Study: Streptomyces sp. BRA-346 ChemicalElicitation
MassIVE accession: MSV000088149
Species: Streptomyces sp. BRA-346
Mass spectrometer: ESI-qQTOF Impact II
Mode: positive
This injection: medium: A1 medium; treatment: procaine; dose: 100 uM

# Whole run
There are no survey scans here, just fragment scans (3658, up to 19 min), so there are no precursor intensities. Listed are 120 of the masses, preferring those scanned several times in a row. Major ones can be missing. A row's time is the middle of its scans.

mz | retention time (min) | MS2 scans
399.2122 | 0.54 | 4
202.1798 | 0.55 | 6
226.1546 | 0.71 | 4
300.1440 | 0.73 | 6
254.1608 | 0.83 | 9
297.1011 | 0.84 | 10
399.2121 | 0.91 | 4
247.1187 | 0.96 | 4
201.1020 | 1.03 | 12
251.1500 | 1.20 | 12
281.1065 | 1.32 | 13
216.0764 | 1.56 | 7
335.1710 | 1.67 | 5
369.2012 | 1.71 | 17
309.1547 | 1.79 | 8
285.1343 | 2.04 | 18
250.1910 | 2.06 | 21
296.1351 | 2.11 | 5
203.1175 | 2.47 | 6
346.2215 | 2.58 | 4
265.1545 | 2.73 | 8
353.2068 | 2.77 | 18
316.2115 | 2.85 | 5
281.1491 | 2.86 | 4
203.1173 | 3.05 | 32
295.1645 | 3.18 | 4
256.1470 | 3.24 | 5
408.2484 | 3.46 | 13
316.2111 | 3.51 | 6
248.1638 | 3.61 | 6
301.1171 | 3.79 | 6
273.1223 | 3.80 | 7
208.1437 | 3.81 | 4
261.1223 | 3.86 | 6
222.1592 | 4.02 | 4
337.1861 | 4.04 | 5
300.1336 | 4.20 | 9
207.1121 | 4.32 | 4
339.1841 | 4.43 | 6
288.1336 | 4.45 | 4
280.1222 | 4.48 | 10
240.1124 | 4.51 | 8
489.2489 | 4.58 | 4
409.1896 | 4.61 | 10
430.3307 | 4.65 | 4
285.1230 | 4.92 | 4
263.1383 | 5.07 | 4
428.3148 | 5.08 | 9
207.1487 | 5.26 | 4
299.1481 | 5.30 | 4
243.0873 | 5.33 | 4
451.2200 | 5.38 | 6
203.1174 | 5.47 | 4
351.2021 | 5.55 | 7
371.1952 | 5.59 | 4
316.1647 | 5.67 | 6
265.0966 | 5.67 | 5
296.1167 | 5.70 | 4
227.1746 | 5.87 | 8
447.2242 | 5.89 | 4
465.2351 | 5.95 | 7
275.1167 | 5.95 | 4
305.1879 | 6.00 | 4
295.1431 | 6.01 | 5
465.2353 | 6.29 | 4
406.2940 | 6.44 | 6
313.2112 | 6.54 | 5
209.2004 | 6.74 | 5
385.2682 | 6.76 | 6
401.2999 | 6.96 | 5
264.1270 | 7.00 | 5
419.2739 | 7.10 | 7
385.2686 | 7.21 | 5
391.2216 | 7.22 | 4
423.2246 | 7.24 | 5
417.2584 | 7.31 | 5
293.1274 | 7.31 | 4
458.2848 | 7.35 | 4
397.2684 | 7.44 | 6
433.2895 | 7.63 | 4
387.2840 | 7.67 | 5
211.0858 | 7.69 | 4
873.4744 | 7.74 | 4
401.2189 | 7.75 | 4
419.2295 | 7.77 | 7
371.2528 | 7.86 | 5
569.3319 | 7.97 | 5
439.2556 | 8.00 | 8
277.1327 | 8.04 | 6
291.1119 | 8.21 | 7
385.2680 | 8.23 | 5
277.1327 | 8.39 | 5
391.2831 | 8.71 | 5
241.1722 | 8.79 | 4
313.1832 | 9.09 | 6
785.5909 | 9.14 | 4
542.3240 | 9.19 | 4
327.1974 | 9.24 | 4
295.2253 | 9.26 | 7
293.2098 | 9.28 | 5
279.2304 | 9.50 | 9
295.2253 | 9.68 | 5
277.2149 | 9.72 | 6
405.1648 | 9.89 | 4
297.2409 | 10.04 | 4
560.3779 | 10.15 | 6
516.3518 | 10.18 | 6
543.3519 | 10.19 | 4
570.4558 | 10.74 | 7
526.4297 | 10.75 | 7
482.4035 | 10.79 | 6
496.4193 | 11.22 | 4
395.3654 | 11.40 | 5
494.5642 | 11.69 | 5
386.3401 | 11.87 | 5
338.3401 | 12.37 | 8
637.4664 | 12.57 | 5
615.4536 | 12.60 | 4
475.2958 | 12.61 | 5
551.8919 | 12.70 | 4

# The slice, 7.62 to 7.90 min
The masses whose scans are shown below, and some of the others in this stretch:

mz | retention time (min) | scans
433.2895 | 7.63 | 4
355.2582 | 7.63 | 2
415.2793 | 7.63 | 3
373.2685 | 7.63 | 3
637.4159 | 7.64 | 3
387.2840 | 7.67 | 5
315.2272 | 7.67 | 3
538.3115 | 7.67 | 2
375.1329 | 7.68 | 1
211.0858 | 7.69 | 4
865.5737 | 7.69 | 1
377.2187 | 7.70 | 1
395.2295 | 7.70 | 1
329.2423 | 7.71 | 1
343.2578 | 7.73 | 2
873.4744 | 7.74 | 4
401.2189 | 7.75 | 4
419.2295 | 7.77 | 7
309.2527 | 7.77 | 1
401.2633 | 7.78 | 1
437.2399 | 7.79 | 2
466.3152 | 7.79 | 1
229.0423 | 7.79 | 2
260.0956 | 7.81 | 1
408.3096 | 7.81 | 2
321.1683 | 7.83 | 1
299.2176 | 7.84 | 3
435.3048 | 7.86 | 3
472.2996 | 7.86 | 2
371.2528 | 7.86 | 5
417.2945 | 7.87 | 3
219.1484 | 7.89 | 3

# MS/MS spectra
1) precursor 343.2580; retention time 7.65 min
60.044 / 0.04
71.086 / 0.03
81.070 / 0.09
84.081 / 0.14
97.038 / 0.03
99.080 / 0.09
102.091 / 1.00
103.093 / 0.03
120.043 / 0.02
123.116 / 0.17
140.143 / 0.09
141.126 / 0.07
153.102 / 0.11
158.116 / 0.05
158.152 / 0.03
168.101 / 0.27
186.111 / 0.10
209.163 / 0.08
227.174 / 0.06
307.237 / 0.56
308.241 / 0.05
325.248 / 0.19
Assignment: C18H35N2O4+; most likely C18H34N2O4 as [M+H]+. No structure assigned. (p = 0.96). Class: Carboxylic acids and derivatives.
Fragment ions:
60.044 C2H6NO+
81.070 C6H9+
84.081 C5H10N+
99.080 C6H11O+
102.091 C5H12NO+
123.116 C9H15+
140.143 C9H18N+
141.126 C9H17O+
153.102 C8H13N2O+
158.116 C8H16NO2+
168.101 C9H14NO2+
186.111 C9H16NO3+
209.163 C12H21N2O+
227.174 C12H23N2O2+
307.237 C18H31N2O2+ loss of 2 H2O
325.248 C18H33N2O3+ loss of H2O

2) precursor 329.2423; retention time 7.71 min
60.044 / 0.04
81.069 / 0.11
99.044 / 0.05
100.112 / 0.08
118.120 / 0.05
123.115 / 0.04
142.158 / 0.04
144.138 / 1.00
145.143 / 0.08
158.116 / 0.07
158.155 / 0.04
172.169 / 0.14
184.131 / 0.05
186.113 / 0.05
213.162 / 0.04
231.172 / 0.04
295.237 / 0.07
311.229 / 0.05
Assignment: Ion formula probably C17H33N2O4+. (p = 0.87).
Fragment ions:
81.069 C6H9+
99.044 C5H7O2+
100.112 C6H14N+
142.158 C9H20N+
144.138 C8H18NO+
158.116 C8H16NO2+
158.155 C9H20NO+
172.169 C10H22NO+
186.113 C9H16NO3+
213.162 C16H21+
231.172 C16H23O+

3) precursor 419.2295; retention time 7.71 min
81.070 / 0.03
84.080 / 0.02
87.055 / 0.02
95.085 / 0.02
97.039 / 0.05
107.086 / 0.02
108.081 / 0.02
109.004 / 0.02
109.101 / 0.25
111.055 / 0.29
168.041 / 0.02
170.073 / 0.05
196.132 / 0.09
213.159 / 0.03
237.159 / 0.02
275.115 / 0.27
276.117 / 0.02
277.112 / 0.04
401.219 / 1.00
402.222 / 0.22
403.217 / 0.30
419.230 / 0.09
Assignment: Precursor loses H2O to 401.219. Small ions: 111.055 C5H7N2O+, 109.101 C8H13+, 97.039 C4H5N2O+. Tentative formulas, best first: C23H32FN2O4+ 0.10. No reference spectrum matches.

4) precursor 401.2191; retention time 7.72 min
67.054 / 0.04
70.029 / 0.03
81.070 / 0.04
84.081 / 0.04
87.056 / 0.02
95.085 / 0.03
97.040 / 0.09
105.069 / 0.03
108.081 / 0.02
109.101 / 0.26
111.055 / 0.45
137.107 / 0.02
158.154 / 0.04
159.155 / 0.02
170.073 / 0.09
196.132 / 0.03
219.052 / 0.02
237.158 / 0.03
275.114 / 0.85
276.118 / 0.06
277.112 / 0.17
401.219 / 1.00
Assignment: Small ions: 111.055 C5H7N2O+, 109.101 C8H13+, 97.040 C4H5N2O+. No confident formula. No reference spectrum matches.

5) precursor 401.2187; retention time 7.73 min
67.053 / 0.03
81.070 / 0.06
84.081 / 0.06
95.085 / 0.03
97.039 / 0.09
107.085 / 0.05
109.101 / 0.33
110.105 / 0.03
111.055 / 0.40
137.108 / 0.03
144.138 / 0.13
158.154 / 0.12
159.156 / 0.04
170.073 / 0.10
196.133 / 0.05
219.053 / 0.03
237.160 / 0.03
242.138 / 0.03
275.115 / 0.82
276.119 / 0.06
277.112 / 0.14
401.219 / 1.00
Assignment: Small ions: 111.055 C5H7N2O+, 109.101 C8H13+, 107.085 C8H11+, 97.039 C4H5N2O+, 84.081 C5H10N+, 81.070 C6H9+. Tentative formulas, best first: C18H33N4O4S+ 0.09. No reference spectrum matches.

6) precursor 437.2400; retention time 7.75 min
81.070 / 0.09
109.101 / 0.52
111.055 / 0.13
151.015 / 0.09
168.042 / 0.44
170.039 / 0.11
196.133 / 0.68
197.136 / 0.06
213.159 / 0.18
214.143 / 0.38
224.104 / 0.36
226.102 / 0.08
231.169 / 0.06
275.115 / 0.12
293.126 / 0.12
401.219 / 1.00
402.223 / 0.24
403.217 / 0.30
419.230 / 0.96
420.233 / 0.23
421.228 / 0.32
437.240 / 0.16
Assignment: Precursor loses H2O to 419.230, 2 H2O to 401.219. Small ions: 111.055 C5H7N2O+, 109.101 C8H13+, 81.070 C6H9+. No confident formula. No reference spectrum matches.

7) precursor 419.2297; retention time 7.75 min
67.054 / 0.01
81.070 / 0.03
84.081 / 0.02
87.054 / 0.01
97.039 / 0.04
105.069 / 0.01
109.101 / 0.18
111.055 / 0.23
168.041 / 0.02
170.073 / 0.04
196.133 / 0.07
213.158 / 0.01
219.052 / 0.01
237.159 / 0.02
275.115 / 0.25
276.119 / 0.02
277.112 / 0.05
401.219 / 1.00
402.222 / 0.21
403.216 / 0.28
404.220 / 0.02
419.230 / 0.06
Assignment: Precursor loses H2O to 401.219. Small ions: 111.055 C5H7N2O+, 109.101 C8H13+. No confident formula. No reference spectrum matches.

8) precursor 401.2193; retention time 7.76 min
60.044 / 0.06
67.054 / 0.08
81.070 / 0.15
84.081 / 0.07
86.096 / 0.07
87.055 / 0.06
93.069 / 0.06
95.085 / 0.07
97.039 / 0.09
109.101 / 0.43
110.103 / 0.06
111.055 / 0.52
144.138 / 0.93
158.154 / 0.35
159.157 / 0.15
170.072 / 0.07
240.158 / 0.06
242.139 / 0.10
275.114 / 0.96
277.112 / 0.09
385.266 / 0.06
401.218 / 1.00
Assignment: Small ions: 111.055 C5H7N2O+, 109.101 C8H13+, 97.039 C4H5N2O+, 95.085 C7H11+, 87.055 C3H7N2O+, 86.096 C5H12N+, 84.081 C5H10N+, 81.070 C6H9+, 67.054 C5H7+, 60.044 C2H6NO+. No confident formula. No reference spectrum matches.

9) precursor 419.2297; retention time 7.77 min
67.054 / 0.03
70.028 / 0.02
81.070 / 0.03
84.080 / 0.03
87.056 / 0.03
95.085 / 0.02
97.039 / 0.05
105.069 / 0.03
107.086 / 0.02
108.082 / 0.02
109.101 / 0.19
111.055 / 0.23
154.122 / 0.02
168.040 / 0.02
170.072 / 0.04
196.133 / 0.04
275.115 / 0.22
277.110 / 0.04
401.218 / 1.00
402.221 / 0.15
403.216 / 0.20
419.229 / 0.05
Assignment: Precursor loses H2O to 401.218. Tentative formulas, best first: C26H31N2O3+ 0.54. If C26H31N2O3+: fragment formulas: 401.218 C26H29N2O2+, 275.115 C18H15N2O+, 111.055 C5H7N2O+, 109.101 C8H13+, 97.039 C4H5N2O+. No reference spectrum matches.

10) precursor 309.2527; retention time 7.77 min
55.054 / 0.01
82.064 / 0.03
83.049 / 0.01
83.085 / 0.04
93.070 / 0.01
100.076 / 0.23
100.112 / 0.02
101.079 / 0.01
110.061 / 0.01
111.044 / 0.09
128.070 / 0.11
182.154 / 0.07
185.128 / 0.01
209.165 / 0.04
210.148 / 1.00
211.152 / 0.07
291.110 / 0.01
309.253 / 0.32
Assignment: C18H33N2O2+; most likely C18H32N2O2 as [M+H]+. No structure assigned. (p = 0.96).
Structure candidates for C18H32N2O2 [M+H]+, most likely first:
N,N'-dicyclohexylhexanediamide, O=C(CCCCC(=O)NC1CCCCC1)NC1CCCCC1, p=0.48
N,N'-bis[(E)-hex-1-enyl]hexanediamide, CCCCC=CNC(=O)CCCCC(=O)NC=CCCCC, p=0.03
not listed, p=0.49
Fragment ions:
100.076 C5H10NO+
111.044 C6H7O2+
128.070 C6H10NO2+
182.154 C11H20NO+
209.165 C12H21N2O+
210.148 C12H20NO2+ loss of C6H13N
309.253 C18H33N2O2+ precursor

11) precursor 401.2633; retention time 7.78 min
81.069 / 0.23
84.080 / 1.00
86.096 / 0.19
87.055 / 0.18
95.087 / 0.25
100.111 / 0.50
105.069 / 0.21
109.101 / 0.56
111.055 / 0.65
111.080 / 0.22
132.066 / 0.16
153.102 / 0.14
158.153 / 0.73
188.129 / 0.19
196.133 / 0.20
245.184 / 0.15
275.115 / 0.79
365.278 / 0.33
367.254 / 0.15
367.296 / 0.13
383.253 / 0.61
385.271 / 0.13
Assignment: C20H37N2O6+; most likely C20H36N2O6 as [M+H]+. No structure assigned. (p = 0.77).
Structure candidates for C20H36N2O6 [M+H]+, most likely first:
CC(C)CCCCC(=O)NC(CO)C(=O)NC(CC(C)C)C(=O)C1(CO)CO1, p=0.38
not listed, p=0.62
Fragment ions:
81.069 C6H9+
84.080 C5H10N+
86.096 C5H12N+
87.055 C3H7N2O+
100.111 C6H14N+
105.069 C8H9+
109.101 C8H13+
111.055 C5H7N2O+
111.080 C7H11O+
132.066 C5H10NO3+
153.102 C8H13N2O+
158.153 C9H20NO+
188.129 C9H18NO3+
196.133 C11H18NO2+
245.184 C12H25N2O3+
383.253 C20H35N2O5+ loss of H2O

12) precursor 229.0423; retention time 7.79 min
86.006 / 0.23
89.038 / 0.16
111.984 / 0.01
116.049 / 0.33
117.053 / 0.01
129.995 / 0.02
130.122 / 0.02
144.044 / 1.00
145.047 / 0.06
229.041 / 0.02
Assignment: C12H9N2OS+; most likely C12H8N2OS as [M+H]+. No structure assigned. (p = 0.99). Class: Indoles and derivatives.
Fragment ions:
86.006 C3H4NS+
89.038 C7H5+
116.049 C8H6N+
144.044 C9H6NO+ loss of C3H3NS
229.041 C12H9N2OS+ precursor

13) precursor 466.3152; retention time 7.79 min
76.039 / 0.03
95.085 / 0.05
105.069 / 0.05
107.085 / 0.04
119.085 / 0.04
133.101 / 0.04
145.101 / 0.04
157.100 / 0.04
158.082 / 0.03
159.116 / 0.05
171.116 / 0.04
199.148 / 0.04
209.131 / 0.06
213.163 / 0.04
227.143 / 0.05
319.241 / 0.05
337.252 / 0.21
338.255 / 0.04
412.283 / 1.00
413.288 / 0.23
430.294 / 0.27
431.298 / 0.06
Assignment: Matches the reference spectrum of glycocholic acid. Formula C26H43NO6, ion [M+H]+, structure CC(CCC(=O)NCC(=O)O)C1CCC2C3C(O)CC4CC(O)CCC4(C)C3CC(O)C12C. Stereochemistry is not determined.
Fragment ions:
76.039 C2H6NO2+
95.085 C7H11+
105.069 C8H9+
107.085 C8H11+
119.085 C9H11+
133.101 C10H13+
145.101 C11H13+
157.100 C12H13+
159.116 C12H15+
171.116 C13H15+
199.148 C15H19+
209.131 C16H17+
213.163 C16H21+
227.143 C16H19O+
319.241 C24H31+
337.252 C24H33O+
412.283 C26H38NO3+ loss of 3 H2O
430.294 C26H40NO4+ loss of 2 H2O

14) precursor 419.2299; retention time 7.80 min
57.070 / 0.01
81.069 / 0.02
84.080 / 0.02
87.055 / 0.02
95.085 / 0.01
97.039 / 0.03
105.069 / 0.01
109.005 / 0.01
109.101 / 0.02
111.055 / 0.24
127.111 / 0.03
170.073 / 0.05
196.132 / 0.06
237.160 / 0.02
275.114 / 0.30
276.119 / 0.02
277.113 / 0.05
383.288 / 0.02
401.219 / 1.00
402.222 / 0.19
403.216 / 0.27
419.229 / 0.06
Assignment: Precursor loses H2O to 401.219. Small ions: 111.055 C5H7N2O+. No confident formula. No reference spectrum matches.

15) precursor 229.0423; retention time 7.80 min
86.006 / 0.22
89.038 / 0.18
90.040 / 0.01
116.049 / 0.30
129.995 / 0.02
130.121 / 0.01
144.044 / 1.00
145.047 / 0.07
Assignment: C12H9N2OS+; most likely C12H8N2OS as [M+H]+. No structure assigned. (p = 0.98). Class: Indoles and derivatives.
Fragment ions:
86.006 C3H4NS+
89.038 C7H5+
116.049 C8H6N+
144.044 C9H6NO+ loss of C3H3NS

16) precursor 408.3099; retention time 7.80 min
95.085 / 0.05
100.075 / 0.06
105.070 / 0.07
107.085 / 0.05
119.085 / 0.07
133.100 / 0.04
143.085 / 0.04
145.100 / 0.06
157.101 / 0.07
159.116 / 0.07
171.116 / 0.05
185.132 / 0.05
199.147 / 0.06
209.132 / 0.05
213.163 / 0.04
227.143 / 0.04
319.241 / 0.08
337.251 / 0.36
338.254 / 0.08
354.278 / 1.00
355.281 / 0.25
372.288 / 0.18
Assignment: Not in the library, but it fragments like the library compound (CC(CCC(=O)OCCN)C1CCC2C3C(O)CC4CC(O)CCC4(C)C3CC(O)C12C) offset by -44.0262 = -C2H4O. That gives C24H41NO4 ([M+H]+). The scaffold is a hypothesis.
Fragment ions:
95.085 C7H11+
100.075 C5H10NO+
105.070 C8H9+
107.085 C8H11+
119.085 C9H11+
133.100 C10H13+
143.085 C11H11+
157.101 C12H13+
159.116 C12H15+
171.116 C13H15+
185.132 C14H17+
199.147 C15H19+
209.132 C16H17+
213.163 C16H21+
319.241 C24H31+
354.278 C24H36NO+ loss of 3 H2O
372.288 C24H38NO2+ loss of 2 H2O

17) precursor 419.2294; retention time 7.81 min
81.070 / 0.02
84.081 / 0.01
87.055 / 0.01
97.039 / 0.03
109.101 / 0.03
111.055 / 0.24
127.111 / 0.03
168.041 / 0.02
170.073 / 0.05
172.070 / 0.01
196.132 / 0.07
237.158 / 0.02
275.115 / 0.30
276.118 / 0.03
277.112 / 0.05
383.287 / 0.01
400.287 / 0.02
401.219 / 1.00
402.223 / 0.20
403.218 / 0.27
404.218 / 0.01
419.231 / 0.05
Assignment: Precursor loses H2O to 401.219. Small ions: 111.055 C5H7N2O+. No confident formula. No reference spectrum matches.

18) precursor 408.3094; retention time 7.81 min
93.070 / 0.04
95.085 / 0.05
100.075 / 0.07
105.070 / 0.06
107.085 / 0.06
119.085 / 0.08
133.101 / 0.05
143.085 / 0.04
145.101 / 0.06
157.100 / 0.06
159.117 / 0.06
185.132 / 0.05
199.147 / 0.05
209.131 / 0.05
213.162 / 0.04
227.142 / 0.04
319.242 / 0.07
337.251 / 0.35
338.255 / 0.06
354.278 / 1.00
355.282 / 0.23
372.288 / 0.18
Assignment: Level 3: related to the [M+H]+ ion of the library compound, CC(CCC(=O)OCCN)C1CCC2C3C(O)CC4CC(O)CCC4(C)C3CC(O)C12C, with -C2H4O (-44.0262 Da). Formula C24H41NO4, [M+H]+. The scaffold is a hypothesis.
Fragment ions:
93.070 C7H9+
95.085 C7H11+
100.075 C5H10NO+
105.070 C8H9+
107.085 C8H11+
119.085 C9H11+
133.101 C10H13+
143.085 C11H11+
157.100 C12H13+
159.117 C12H15+
185.132 C14H17+
199.147 C15H19+
209.131 C16H17+
213.162 C16H21+
319.242 C24H31+
354.278 C24H36NO+ loss of 3 H2O
372.288 C24H38NO2+ loss of 2 H2O

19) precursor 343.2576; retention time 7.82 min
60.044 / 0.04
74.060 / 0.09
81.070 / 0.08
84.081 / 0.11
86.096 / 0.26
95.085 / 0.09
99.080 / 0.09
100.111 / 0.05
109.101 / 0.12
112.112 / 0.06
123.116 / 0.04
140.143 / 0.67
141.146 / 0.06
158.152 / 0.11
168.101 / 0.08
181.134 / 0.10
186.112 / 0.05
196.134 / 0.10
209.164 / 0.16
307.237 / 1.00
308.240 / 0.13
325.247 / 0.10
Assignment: C18H35N2O4+; most likely C18H34N2O4 as [M+H]+. No structure assigned. (p = 0.93).
Fragment ions:
60.044 C2H6NO+
74.060 C3H8NO+
81.070 C6H9+
84.081 C5H10N+
86.096 C5H12N+
95.085 C7H11+
99.080 C6H11O+
100.111 C6H14N+
109.101 C8H13+
112.112 C7H14N+
123.116 C9H15+
140.143 C9H18N+
168.101 C9H14NO2+
181.134 C10H17N2O+
186.112 C9H16NO3+
196.134 C11H18NO2+
209.164 C12H21N2O+
307.237 C18H31N2O2+ loss of 2 H2O
325.247 C18H33N2O3+ loss of H2O

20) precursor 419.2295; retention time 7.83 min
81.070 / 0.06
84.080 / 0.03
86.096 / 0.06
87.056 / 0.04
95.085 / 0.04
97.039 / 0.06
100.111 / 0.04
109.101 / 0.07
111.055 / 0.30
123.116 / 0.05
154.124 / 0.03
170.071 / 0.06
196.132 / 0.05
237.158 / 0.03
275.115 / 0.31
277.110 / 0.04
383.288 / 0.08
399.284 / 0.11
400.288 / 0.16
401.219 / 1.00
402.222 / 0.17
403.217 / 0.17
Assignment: Precursor loses H2O to 401.219. Small ions: 111.055 C5H7N2O+, 109.101 C8H13+, 97.039 C4H5N2O+, 86.096 C5H12N+, 81.070 C6H9+. No confident formula. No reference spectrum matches.

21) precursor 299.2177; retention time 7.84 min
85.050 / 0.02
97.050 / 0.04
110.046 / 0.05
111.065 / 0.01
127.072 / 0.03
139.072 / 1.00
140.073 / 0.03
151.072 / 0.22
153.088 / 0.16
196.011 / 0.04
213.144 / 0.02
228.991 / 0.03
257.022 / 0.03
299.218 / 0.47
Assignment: C13H27N6O2+; most likely C13H26N6O2 as [M+H]+. No structure assigned. (p = 0.96). Class: Triazines.
Structure candidates for C13H26N6O2 [M+H]+, most likely first:
2-N,4-N-bis(butoxymethyl)-1,3,5-triazine-2,4,6-triamine, CCCCOCNc1nc(N)nc(NCOCCCC)n1, p=0.42
2-N,2-N-bis(butoxymethyl)-1,3,5-triazine-2,4,6-triamine, CCCCOCN(COCCCC)c1nc(N)nc(N)n1, p=0.22
not listed, p=0.36

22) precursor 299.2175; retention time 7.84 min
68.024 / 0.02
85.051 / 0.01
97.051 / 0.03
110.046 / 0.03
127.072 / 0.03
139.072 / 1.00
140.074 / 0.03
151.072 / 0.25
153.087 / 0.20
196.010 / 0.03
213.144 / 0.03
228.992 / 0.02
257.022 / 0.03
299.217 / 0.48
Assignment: C13H27N6O2+; most likely C13H26N6O2 as [M+H]+. No structure assigned. (p = 0.97). Class: Triazines.
Structure candidates for C13H26N6O2 [M+H]+, most likely first:
2-N,4-N-bis(butoxymethyl)-1,3,5-triazine-2,4,6-triamine, CCCCOCNc1nc(N)nc(NCOCCCC)n1, p=0.42
2-N,2-N-bis(butoxymethyl)-1,3,5-triazine-2,4,6-triamine, CCCCOCN(COCCCC)c1nc(N)nc(N)n1, p=0.22
not listed, p=0.36

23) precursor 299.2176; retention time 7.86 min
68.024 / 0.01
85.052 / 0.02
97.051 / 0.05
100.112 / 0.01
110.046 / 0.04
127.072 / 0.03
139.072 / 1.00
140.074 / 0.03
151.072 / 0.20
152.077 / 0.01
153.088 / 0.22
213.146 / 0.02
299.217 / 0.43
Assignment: C13H27N6O2+; most likely C13H26N6O2 as [M+H]+. No structure assigned. (p = 0.97). Class: Triazines.
Structure candidates for C13H26N6O2 [M+H]+, most likely first:
2-N,4-N-bis(butoxymethyl)-1,3,5-triazine-2,4,6-triamine, CCCCOCNc1nc(N)nc(NCOCCCC)n1, p=0.42
2-N,2-N-bis(butoxymethyl)-1,3,5-triazine-2,4,6-triamine, CCCCOCN(COCCCC)c1nc(N)nc(N)n1, p=0.22
not listed, p=0.36

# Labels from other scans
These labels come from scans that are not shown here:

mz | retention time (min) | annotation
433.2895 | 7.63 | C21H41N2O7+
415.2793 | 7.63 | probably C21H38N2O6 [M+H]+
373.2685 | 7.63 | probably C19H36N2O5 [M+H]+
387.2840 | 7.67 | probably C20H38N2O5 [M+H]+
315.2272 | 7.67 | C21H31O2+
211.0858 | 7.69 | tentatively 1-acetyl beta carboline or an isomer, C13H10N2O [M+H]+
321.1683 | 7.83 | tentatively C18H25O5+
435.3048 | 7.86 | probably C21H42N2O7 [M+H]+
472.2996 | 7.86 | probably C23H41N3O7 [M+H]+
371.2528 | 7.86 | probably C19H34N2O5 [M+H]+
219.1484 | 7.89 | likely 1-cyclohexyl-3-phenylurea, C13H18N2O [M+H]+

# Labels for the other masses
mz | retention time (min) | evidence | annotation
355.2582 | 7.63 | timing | probably [M+H-H2O]+ of the molecule that gives 373.2685 (C19H36N2O5)
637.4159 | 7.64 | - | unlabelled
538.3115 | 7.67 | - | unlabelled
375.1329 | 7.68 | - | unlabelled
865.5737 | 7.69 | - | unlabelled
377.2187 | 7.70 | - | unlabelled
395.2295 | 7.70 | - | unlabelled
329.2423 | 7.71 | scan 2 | tentatively C17H33N2O4+
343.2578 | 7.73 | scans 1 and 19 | probably C18H34N2O4 [M+H]+
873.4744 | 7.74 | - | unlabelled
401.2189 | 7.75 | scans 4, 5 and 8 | unlabelled
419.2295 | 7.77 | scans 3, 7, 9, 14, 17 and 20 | unlabelled
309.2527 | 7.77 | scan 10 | probably C18H32N2O2 [M+H]+
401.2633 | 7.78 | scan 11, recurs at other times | probably C20H36N2O6 [M+H]+ (perhaps background, or a peak's tail)
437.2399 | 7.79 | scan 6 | unlabelled
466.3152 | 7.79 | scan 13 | putatively glycocholic acid, C26H43NO6 [M+H]+
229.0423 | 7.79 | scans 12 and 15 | probably C12H8N2OS [M+H]+
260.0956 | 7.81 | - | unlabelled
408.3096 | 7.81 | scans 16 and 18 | probably C24H41NO4 [M+H]+
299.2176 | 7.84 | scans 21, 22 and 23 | probably C13H26N6O2 [M+H]+
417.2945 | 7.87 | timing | probably [M+H-H2O]+ of the molecule that gives 435.3048 (C21H42N2O7)

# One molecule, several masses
- At 7.63 min, 2 masses probably come from one molecule, C19H36N2O5: 373.2685 [M+H]+ and 355.2582 [M+H-H2O]+.
- At 7.86 min, 2 masses probably come from one molecule, C21H42N2O7: 435.3048 [M+H]+ and 417.2945 [M+H-H2O]+.